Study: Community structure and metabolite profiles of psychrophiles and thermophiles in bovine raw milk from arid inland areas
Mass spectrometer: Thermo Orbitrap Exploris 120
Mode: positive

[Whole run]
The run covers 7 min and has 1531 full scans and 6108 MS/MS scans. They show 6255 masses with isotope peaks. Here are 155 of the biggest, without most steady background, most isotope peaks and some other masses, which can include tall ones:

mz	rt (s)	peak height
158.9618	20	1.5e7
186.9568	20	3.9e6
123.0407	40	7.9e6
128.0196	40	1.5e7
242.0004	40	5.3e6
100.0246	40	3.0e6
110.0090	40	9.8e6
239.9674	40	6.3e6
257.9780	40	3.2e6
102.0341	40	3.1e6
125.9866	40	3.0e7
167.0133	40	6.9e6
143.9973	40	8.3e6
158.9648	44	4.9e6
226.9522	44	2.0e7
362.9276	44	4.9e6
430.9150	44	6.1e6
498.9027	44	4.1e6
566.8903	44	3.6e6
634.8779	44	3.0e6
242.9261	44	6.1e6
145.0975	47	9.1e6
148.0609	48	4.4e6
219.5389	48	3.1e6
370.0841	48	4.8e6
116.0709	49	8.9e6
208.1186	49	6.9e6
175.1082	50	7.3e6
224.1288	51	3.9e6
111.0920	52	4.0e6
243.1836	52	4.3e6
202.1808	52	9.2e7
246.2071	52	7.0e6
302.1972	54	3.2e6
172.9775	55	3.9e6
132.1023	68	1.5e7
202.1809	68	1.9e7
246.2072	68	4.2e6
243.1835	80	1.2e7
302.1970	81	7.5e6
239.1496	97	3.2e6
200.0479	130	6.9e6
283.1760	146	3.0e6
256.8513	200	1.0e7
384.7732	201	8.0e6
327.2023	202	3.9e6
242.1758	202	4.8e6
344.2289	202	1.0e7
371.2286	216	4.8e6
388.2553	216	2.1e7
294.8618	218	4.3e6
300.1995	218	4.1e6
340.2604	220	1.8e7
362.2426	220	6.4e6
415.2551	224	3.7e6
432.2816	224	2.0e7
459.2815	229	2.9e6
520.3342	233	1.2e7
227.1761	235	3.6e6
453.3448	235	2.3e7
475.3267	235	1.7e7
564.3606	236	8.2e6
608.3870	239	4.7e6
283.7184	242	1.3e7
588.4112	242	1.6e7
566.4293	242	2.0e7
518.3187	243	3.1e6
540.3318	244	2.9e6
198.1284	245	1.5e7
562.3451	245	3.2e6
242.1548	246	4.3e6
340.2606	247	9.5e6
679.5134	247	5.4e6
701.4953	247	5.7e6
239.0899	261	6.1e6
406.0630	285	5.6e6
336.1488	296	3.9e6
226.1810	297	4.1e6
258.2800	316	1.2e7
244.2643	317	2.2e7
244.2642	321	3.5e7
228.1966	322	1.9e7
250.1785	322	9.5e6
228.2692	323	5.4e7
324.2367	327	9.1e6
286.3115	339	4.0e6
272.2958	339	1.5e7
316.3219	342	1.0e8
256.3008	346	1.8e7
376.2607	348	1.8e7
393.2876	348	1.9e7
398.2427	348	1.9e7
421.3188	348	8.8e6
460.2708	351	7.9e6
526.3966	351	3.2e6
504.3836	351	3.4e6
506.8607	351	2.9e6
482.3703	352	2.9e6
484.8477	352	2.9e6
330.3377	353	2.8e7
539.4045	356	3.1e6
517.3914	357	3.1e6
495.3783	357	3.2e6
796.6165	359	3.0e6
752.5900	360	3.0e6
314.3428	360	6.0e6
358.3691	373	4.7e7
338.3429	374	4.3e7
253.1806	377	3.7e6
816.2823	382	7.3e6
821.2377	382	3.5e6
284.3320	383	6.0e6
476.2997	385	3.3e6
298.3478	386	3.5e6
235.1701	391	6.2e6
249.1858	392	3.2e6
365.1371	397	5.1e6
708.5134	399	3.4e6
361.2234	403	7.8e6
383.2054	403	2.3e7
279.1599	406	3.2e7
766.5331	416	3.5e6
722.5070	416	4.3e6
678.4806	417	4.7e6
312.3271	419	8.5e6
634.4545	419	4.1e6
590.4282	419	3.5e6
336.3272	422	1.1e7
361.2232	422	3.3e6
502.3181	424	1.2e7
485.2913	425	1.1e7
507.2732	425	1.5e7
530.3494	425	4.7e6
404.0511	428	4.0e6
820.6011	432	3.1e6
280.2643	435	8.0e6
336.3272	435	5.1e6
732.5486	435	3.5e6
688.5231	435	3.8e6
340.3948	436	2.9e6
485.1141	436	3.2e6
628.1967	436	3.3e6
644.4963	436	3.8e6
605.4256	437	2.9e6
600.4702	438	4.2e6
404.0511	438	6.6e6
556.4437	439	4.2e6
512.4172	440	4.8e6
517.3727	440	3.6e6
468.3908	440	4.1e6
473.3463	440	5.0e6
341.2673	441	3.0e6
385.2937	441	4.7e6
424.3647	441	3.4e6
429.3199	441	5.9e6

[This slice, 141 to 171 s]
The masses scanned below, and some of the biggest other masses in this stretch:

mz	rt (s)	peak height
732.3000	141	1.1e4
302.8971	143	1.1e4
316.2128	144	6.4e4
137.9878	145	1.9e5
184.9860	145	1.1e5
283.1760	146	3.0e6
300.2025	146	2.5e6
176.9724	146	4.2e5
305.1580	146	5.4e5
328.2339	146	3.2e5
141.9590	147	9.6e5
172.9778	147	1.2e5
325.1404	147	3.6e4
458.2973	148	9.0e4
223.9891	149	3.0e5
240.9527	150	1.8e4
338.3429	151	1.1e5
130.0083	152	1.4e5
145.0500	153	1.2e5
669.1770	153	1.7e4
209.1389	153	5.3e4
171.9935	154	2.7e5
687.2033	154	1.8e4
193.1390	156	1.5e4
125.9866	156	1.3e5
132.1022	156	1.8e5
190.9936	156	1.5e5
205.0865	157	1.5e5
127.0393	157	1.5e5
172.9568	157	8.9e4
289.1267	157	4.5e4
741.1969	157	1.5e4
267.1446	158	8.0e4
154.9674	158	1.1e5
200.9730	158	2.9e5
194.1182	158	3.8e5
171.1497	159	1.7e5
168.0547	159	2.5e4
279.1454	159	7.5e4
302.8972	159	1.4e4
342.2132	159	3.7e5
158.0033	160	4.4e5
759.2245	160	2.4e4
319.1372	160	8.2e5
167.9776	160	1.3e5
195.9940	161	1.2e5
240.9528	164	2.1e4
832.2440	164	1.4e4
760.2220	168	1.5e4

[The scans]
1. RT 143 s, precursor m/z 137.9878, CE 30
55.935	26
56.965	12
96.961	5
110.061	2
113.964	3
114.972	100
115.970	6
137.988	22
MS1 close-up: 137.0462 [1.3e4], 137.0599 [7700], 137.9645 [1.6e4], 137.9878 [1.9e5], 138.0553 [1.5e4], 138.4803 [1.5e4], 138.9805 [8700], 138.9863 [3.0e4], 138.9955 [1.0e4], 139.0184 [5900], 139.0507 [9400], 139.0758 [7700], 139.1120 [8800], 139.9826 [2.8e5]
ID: Reads as inorganic or metal-containing ion. Confidence 0.80.

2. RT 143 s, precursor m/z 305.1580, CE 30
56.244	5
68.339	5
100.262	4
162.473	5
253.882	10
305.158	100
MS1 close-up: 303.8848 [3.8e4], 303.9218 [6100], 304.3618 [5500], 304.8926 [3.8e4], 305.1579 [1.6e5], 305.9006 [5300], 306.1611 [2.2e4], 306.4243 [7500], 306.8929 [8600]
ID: Composition C12H26NaO7+; not identified further. Another ion of the same compound would help confirm this.

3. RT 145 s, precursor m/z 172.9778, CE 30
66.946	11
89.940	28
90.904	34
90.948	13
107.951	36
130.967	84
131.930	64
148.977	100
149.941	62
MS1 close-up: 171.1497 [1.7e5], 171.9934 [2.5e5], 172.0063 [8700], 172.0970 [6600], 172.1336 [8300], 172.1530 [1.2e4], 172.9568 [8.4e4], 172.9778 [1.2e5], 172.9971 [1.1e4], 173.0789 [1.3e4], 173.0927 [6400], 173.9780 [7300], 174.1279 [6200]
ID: Reads as inorganic or metal-containing ion. Confidence 0.80.

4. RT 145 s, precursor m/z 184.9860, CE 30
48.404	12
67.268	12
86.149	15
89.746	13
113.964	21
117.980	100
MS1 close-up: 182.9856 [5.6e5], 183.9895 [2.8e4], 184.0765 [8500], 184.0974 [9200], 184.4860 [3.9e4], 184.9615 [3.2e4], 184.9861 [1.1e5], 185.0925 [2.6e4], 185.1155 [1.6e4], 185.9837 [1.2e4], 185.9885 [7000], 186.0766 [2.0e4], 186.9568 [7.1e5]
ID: Reads as inorganic or metal-containing ion. This scan alone may not settle the call. Confidence 0.78. The spectrum may be mixed.

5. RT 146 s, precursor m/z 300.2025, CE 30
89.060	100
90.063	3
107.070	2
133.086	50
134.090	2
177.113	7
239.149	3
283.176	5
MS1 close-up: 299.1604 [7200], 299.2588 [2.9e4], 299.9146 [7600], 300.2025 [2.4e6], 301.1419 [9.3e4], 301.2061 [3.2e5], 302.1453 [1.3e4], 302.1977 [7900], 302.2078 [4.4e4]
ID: Appears at about the same time as scan 2, and the two masses fit one molecule, C12H26O7, as [M+Na]+ there and [M+NH4]+ here. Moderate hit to Hexaethylene glycol, OCCOCCOCCOCCOCCOCCO; C12H26O7 as [M+NH4]+. The formula is firmer than the structure. Belongs to Organic oxygen compounds / Organooxygen compounds.
Fragment ions:
  133.086 = C6H13O3+
  89.060 = C4H9O2+

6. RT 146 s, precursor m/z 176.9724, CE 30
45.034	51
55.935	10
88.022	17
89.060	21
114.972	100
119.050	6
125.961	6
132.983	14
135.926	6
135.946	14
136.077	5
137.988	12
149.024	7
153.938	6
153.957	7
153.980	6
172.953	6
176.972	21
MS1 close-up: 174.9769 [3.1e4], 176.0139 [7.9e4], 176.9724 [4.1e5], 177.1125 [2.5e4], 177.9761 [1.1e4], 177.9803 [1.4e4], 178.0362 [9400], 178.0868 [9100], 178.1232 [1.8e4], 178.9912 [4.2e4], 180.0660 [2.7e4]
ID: Reads as inorganic or metal-containing ion. Confidence 0.80.

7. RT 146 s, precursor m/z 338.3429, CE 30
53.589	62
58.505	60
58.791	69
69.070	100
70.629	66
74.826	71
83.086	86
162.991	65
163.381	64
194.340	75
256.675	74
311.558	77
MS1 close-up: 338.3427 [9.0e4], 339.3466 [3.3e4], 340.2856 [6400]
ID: Composition C22H44NO+; not identified further. Much of the strong signal is not assigned to this ion.

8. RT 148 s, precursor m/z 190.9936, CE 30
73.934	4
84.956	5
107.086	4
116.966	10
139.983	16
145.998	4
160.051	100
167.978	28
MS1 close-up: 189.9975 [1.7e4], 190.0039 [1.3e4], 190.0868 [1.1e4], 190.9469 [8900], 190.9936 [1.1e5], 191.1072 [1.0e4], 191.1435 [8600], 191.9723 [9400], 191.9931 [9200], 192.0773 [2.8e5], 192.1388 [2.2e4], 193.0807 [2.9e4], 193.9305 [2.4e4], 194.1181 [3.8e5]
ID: Reads as inorganic or metal-containing ion. This scan alone may not settle the call. Confidence 0.78.

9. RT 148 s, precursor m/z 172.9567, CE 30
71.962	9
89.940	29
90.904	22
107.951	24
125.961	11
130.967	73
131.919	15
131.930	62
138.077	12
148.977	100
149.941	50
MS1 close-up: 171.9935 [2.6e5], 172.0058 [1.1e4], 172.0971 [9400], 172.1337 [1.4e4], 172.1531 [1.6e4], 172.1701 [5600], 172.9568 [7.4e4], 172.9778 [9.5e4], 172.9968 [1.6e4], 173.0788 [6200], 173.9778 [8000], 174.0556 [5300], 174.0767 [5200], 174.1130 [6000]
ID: Reads as inorganic or metal-containing ion. Confidence 0.80. The spectrum may be mixed.

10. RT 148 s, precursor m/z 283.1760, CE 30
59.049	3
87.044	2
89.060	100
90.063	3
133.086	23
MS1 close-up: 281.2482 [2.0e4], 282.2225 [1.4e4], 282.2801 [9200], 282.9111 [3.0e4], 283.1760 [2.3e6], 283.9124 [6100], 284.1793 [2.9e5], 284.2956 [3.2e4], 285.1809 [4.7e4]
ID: Appears at about the same time as scan 5, and together they fit one molecule, C12H26O7, as [M+NH4]+ there and [M+H]+ here. [M+H]+ of C12H26O7, probably Hexaethylene glycol, OCCOCCOCCOCCOCCOCCO. Confidence 0.83. Likely class: Organooxygen compounds.
Ranked candidates for C12H26O7 [M+H]+:
  Hexaethylene glycol, OCCOCCOCCOCCOCCOCCO 0.83
  not listed 0.17
Fragment ions:
  133.086 = C6H13O3+
  89.060 = C4H9O2+

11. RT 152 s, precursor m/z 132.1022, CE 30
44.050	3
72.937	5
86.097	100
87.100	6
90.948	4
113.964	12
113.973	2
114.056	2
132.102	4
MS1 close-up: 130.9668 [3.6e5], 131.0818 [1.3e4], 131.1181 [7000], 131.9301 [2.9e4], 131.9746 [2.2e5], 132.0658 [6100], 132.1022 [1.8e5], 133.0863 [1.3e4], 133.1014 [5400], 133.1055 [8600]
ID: Tentatively Isoleucine, CCC(C)C(N)C(=O)O or a related isomer (C6H13NO2, [M+H]+). Confidence 0.60. Likely class: Carboxylic acids and derivatives. The spectrum may be mixed.
Fragment ions:
  132.102 = precursor
  86.097 = C5H12N+

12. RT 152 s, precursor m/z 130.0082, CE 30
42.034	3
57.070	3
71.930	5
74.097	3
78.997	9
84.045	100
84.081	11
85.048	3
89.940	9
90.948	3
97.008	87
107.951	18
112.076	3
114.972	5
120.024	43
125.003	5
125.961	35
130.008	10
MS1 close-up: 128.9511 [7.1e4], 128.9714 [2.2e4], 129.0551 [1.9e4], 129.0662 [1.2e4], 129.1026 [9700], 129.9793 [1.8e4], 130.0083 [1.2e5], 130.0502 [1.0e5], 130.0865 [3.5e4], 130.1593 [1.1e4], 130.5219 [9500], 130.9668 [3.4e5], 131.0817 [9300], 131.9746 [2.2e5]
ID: Reads as aluminium adduct ion (AlC3H5NO3+). Confidence 0.52. The spectrum may be mixed.

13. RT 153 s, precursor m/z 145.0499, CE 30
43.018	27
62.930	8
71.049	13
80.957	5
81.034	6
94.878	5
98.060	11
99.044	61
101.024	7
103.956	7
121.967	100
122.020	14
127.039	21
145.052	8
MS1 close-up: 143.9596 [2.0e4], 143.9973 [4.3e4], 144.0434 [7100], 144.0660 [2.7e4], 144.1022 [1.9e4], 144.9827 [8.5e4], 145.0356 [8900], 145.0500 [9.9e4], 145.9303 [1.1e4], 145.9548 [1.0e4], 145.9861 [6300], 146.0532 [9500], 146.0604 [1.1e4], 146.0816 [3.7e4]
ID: Composition C6H9O4+; not identified further. Much of the strong signal is not assigned to this ion.

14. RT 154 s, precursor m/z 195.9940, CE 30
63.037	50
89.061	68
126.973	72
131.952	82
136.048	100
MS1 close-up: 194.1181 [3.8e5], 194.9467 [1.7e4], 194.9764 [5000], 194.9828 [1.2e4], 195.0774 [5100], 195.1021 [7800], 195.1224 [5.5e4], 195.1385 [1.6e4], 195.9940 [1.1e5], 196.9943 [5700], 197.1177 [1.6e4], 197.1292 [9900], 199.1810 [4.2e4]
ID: Reads as inorganic or metal-containing ion. This scan alone may not settle the call. Confidence 0.78.

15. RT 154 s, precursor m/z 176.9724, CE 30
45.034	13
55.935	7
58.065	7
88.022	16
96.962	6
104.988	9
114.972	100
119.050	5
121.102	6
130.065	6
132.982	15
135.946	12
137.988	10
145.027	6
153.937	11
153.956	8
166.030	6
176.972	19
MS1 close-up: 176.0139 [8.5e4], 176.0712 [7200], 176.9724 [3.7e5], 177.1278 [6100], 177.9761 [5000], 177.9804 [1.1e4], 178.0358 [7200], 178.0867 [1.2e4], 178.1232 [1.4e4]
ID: Reads as inorganic or metal-containing ion. Confidence 0.80.

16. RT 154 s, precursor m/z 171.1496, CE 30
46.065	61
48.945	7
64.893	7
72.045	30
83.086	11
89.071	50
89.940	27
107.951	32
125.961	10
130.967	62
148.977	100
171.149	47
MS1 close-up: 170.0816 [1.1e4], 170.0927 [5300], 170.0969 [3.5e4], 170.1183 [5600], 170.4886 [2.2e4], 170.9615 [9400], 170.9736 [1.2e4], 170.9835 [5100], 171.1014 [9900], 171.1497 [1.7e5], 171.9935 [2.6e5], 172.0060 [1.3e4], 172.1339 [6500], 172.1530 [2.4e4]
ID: Tentative composition C9H19N2O+. Much of the strong signal is not assigned to this ion.

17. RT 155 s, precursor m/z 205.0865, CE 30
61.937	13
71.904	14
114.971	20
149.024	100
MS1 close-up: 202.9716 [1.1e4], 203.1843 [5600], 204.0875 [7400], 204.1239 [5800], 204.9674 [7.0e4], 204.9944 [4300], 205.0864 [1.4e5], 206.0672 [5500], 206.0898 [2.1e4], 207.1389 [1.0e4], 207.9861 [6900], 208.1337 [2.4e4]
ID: Composition C12H13O3+; not identified further. Confidence 0.95.
Ranked candidates for C12H14O4 [M+H-H2O]+:
  Monobutyl phthalate, CCCCOC(=O)c1ccccc1C(=O)O 0.14
  not listed 0.86
Fragment ions:
  149.024 = C8H5O3+

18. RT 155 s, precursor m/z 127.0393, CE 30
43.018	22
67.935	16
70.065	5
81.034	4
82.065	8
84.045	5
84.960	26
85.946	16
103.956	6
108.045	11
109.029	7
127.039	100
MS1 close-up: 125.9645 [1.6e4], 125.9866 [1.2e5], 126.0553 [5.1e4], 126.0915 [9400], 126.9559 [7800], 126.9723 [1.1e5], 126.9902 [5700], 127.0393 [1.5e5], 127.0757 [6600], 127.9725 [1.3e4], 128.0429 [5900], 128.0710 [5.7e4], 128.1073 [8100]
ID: Losses from the precursor: H2O to 109.029, CH2O2 to 81.034. By mass alone: 109.029 C6H5O2+, 81.034 C5H5O+, 43.018 C2H3O+. No confident formula. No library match.

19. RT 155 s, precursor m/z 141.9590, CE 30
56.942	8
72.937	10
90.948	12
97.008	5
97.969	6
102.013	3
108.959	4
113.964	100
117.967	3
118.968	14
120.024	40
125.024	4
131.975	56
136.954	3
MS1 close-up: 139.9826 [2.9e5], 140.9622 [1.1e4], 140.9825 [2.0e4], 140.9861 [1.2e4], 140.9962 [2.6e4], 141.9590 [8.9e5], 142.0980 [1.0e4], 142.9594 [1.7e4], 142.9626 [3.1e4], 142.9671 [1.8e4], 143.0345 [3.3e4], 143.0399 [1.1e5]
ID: Reads as inorganic or metal-containing ion. Confidence 0.80.

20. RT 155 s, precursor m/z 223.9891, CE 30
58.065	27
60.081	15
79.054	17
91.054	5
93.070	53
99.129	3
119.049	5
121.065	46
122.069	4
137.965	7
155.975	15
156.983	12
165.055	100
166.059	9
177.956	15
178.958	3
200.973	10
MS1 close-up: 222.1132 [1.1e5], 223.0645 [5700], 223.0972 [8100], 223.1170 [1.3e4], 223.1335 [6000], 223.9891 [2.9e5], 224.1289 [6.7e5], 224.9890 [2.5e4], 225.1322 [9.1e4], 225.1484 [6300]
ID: No confident formula. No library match. The spectrum may be mixed.

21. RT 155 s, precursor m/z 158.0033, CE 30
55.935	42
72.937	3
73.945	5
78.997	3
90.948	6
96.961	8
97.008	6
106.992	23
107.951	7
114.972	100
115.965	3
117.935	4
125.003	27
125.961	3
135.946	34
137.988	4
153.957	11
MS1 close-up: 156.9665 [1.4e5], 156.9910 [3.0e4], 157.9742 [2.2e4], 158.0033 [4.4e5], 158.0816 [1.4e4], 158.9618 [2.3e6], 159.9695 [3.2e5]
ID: Reads as inorganic or metal-containing ion. Confidence 0.80.

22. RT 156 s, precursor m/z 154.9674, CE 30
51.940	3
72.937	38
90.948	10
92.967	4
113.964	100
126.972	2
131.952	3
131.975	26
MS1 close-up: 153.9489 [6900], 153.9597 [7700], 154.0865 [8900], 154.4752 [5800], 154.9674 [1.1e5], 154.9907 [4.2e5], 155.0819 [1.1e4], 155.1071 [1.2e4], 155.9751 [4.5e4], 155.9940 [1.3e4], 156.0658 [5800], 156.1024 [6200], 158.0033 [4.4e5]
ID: Reads as inorganic or metal-containing ion. Confidence 0.80. The spectrum may be mixed.

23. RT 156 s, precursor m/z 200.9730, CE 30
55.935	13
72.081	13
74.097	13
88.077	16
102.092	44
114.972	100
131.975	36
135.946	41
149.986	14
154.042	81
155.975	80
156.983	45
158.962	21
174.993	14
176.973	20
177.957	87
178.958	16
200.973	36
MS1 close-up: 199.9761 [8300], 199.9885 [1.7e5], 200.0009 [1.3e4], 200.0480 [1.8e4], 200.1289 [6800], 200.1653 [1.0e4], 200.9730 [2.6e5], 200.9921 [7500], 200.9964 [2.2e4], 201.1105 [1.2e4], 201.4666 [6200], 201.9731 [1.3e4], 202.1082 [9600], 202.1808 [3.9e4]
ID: Reads as inorganic or metal-containing ion. Confidence 0.80.

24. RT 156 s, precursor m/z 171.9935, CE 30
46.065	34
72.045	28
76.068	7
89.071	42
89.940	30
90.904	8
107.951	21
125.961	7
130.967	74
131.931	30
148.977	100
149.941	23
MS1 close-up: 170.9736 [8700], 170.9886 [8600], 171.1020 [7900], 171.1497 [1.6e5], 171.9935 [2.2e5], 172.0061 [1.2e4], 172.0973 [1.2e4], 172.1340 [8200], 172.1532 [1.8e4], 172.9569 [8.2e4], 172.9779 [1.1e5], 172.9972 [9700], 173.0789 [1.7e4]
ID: Reads as inorganic or metal-containing ion. Confidence 0.80.

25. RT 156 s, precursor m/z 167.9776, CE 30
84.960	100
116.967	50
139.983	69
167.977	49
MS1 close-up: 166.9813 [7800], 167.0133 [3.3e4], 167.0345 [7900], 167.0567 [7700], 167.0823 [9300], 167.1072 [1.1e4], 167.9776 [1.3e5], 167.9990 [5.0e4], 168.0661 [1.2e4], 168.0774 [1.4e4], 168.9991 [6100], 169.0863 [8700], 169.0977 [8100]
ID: Reads as inorganic or metal-containing ion. This scan alone may not settle the call. Confidence 0.78.

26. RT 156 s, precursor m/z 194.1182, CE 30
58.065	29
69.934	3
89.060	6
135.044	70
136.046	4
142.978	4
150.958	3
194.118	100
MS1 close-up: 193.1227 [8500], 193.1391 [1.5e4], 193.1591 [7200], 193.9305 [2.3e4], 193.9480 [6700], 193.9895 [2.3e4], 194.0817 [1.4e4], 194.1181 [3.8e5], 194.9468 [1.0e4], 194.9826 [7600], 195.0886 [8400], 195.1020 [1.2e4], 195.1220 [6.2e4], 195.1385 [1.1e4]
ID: Tentative composition C11H16NO2+. Confidence 0.66.
Ranked candidates for C11H16NO2 [M]+:
  (3-carboxyphenyl)methyl-trimethylazanium, C[N+](C)(C)Cc1cccc(C(=O)O)c1 0.47
  (4-carboxyphenyl)methyl-trimethylazanium, C[N+](C)(C)Cc1ccc(C(=O)O)cc1 0.05
  not listed 0.48
Fragment ions:
  194.118 = precursor
  135.044 = C8H7O2+
  58.065 = C3H8N+

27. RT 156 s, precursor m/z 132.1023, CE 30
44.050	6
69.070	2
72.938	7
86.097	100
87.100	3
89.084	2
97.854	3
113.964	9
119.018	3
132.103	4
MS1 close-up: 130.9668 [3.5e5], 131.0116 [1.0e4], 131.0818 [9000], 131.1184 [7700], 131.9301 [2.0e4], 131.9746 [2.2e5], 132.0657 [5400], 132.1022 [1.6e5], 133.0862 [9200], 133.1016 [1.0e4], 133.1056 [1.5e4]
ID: Tentatively Isoleucine, CCC(C)C(N)C(=O)O or a related isomer (C6H13NO2, [M+H]+). Confidence 0.60. Likely class: Carboxylic acids and derivatives. The spectrum may be mixed.
Fragment ions:
  132.103 = precursor
  86.097 = C5H12N+
  44.050 = C2H6N+

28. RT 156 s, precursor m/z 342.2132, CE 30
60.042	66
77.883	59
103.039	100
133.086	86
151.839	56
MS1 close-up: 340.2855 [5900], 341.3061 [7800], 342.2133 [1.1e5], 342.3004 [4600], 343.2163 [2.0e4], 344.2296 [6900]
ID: Tentative composition C14H32NO8+. Confidence 0.51.
Fragment ions:
  133.086 = C6H13O3+
  103.039 = C4H7O3+

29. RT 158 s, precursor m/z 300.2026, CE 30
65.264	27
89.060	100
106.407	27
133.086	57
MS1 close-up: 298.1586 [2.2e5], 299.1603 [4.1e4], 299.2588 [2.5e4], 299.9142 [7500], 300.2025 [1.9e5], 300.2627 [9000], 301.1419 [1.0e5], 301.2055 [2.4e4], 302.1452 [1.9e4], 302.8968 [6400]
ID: Comes out with scan 10, and the two masses fit one molecule, C12H26O7, as [M+H]+ there and [M+NH4]+ here. [M+NH4]+ of C12H26O7: Hexaethylene glycol, OCCOCCOCCOCCOCCOCCO. Confidence 0.92. Likely class: Organooxygen compounds.
Ranked candidates for C12H26O7 [M+NH4]+:
  Hexaethylene glycol, OCCOCCOCCOCCOCCOCCO 0.92
  not listed 0.08
Fragment ions:
  133.086 = C6H13O3+
  89.060 = C4H9O2+

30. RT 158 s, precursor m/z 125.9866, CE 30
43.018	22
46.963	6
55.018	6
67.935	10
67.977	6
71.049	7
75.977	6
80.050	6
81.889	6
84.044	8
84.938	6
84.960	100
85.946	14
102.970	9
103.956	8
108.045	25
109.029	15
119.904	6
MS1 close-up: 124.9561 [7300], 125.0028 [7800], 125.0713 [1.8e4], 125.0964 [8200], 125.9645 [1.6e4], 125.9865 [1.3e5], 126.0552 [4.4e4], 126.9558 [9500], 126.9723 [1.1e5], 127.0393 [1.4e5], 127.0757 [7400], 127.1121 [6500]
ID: Reads as inorganic or metal-containing ion. Confidence 0.80.

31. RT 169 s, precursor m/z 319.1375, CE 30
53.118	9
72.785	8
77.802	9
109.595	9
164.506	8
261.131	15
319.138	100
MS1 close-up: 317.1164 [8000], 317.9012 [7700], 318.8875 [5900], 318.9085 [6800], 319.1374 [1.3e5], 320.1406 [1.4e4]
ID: Composition C12H24NaO8+; not identified further. This scan alone may not settle the call.

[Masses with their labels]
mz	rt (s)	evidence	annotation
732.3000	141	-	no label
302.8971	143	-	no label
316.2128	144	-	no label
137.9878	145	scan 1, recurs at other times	probably an inorganic or metal-containing ion (perhaps background, or a peak's tail)
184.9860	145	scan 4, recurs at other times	probably an inorganic or metal-containing ion (perhaps background, or a peak's tail)
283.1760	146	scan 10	likely Hexaethylene glycol, C12H26O7 [M+H]+, usually a lab contaminant
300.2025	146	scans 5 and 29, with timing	probably [M+NH4]+ of the molecule that gives 283.1760 (likely Hexaethylene glycol), usually a lab contaminant
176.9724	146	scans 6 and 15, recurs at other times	probably an inorganic or metal-containing ion (perhaps background, or a peak's tail)
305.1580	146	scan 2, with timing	probably [M+Na]+ of the molecule that gives 283.1760 (likely Hexaethylene glycol), usually a lab contaminant
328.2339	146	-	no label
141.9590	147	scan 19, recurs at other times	probably an inorganic or metal-containing ion (perhaps background, or a peak's tail)
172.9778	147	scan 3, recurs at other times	probably an inorganic or metal-containing ion (perhaps background, or a peak's tail)
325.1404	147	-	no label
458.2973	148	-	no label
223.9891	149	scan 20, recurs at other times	no label (perhaps background, or a peak's tail)
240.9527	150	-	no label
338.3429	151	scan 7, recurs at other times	probably C22H44NO+ (the spectrum may be mixed) (perhaps background, or a peak's tail)
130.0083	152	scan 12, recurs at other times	probably an aluminium adduct ion (perhaps background, or a peak's tail)
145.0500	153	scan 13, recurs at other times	probably C6H9O4+ (the spectrum may be mixed) (perhaps background, or a peak's tail)
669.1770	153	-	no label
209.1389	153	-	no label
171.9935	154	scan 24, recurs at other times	probably an inorganic or metal-containing ion (perhaps background, or a peak's tail)
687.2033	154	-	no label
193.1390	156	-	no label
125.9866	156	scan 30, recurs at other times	probably an inorganic or metal-containing ion (perhaps background, or a peak's tail)
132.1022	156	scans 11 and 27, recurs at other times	tentatively Isoleucine or an isomer, C6H13NO2 [M+H]+ (the spectrum may be mixed) (perhaps background, or a peak's tail)
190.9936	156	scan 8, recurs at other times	probably an inorganic or metal-containing ion (perhaps background, or a peak's tail)
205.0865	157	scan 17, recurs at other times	C12H13O3+ (perhaps background, or a peak's tail)
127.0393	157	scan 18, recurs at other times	no label (perhaps background, or a peak's tail)
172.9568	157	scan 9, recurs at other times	probably an inorganic or metal-containing ion (perhaps background, or a peak's tail)
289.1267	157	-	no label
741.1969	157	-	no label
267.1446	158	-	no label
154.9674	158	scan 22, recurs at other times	probably an inorganic or metal-containing ion (perhaps background, or a peak's tail)
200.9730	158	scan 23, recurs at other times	probably an inorganic or metal-containing ion (perhaps background, or a peak's tail)
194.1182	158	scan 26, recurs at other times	tentatively C11H16NO2+ (perhaps background, or a peak's tail)
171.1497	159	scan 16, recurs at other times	tentatively C9H19N2O+ (the spectrum may be mixed) (perhaps background, or a peak's tail)
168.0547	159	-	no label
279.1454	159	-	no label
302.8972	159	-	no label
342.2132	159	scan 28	tentatively C14H32NO8+
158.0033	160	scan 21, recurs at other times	probably an inorganic or metal-containing ion (perhaps background, or a peak's tail)
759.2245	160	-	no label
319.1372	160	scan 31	probably C12H24NaO8+
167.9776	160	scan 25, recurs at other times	probably an inorganic or metal-containing ion (perhaps background, or a peak's tail)
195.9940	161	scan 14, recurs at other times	probably an inorganic or metal-containing ion (perhaps background, or a peak's tail)
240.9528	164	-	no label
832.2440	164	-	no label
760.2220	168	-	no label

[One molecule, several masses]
- At 146 s, 3 masses probably come from one molecule, likely Hexaethylene glycol (C12H26O7), usually a lab contaminant: 283.1760 [M+H]+, 305.1580 [M+Na]+ and 300.2025 [M+NH4]+.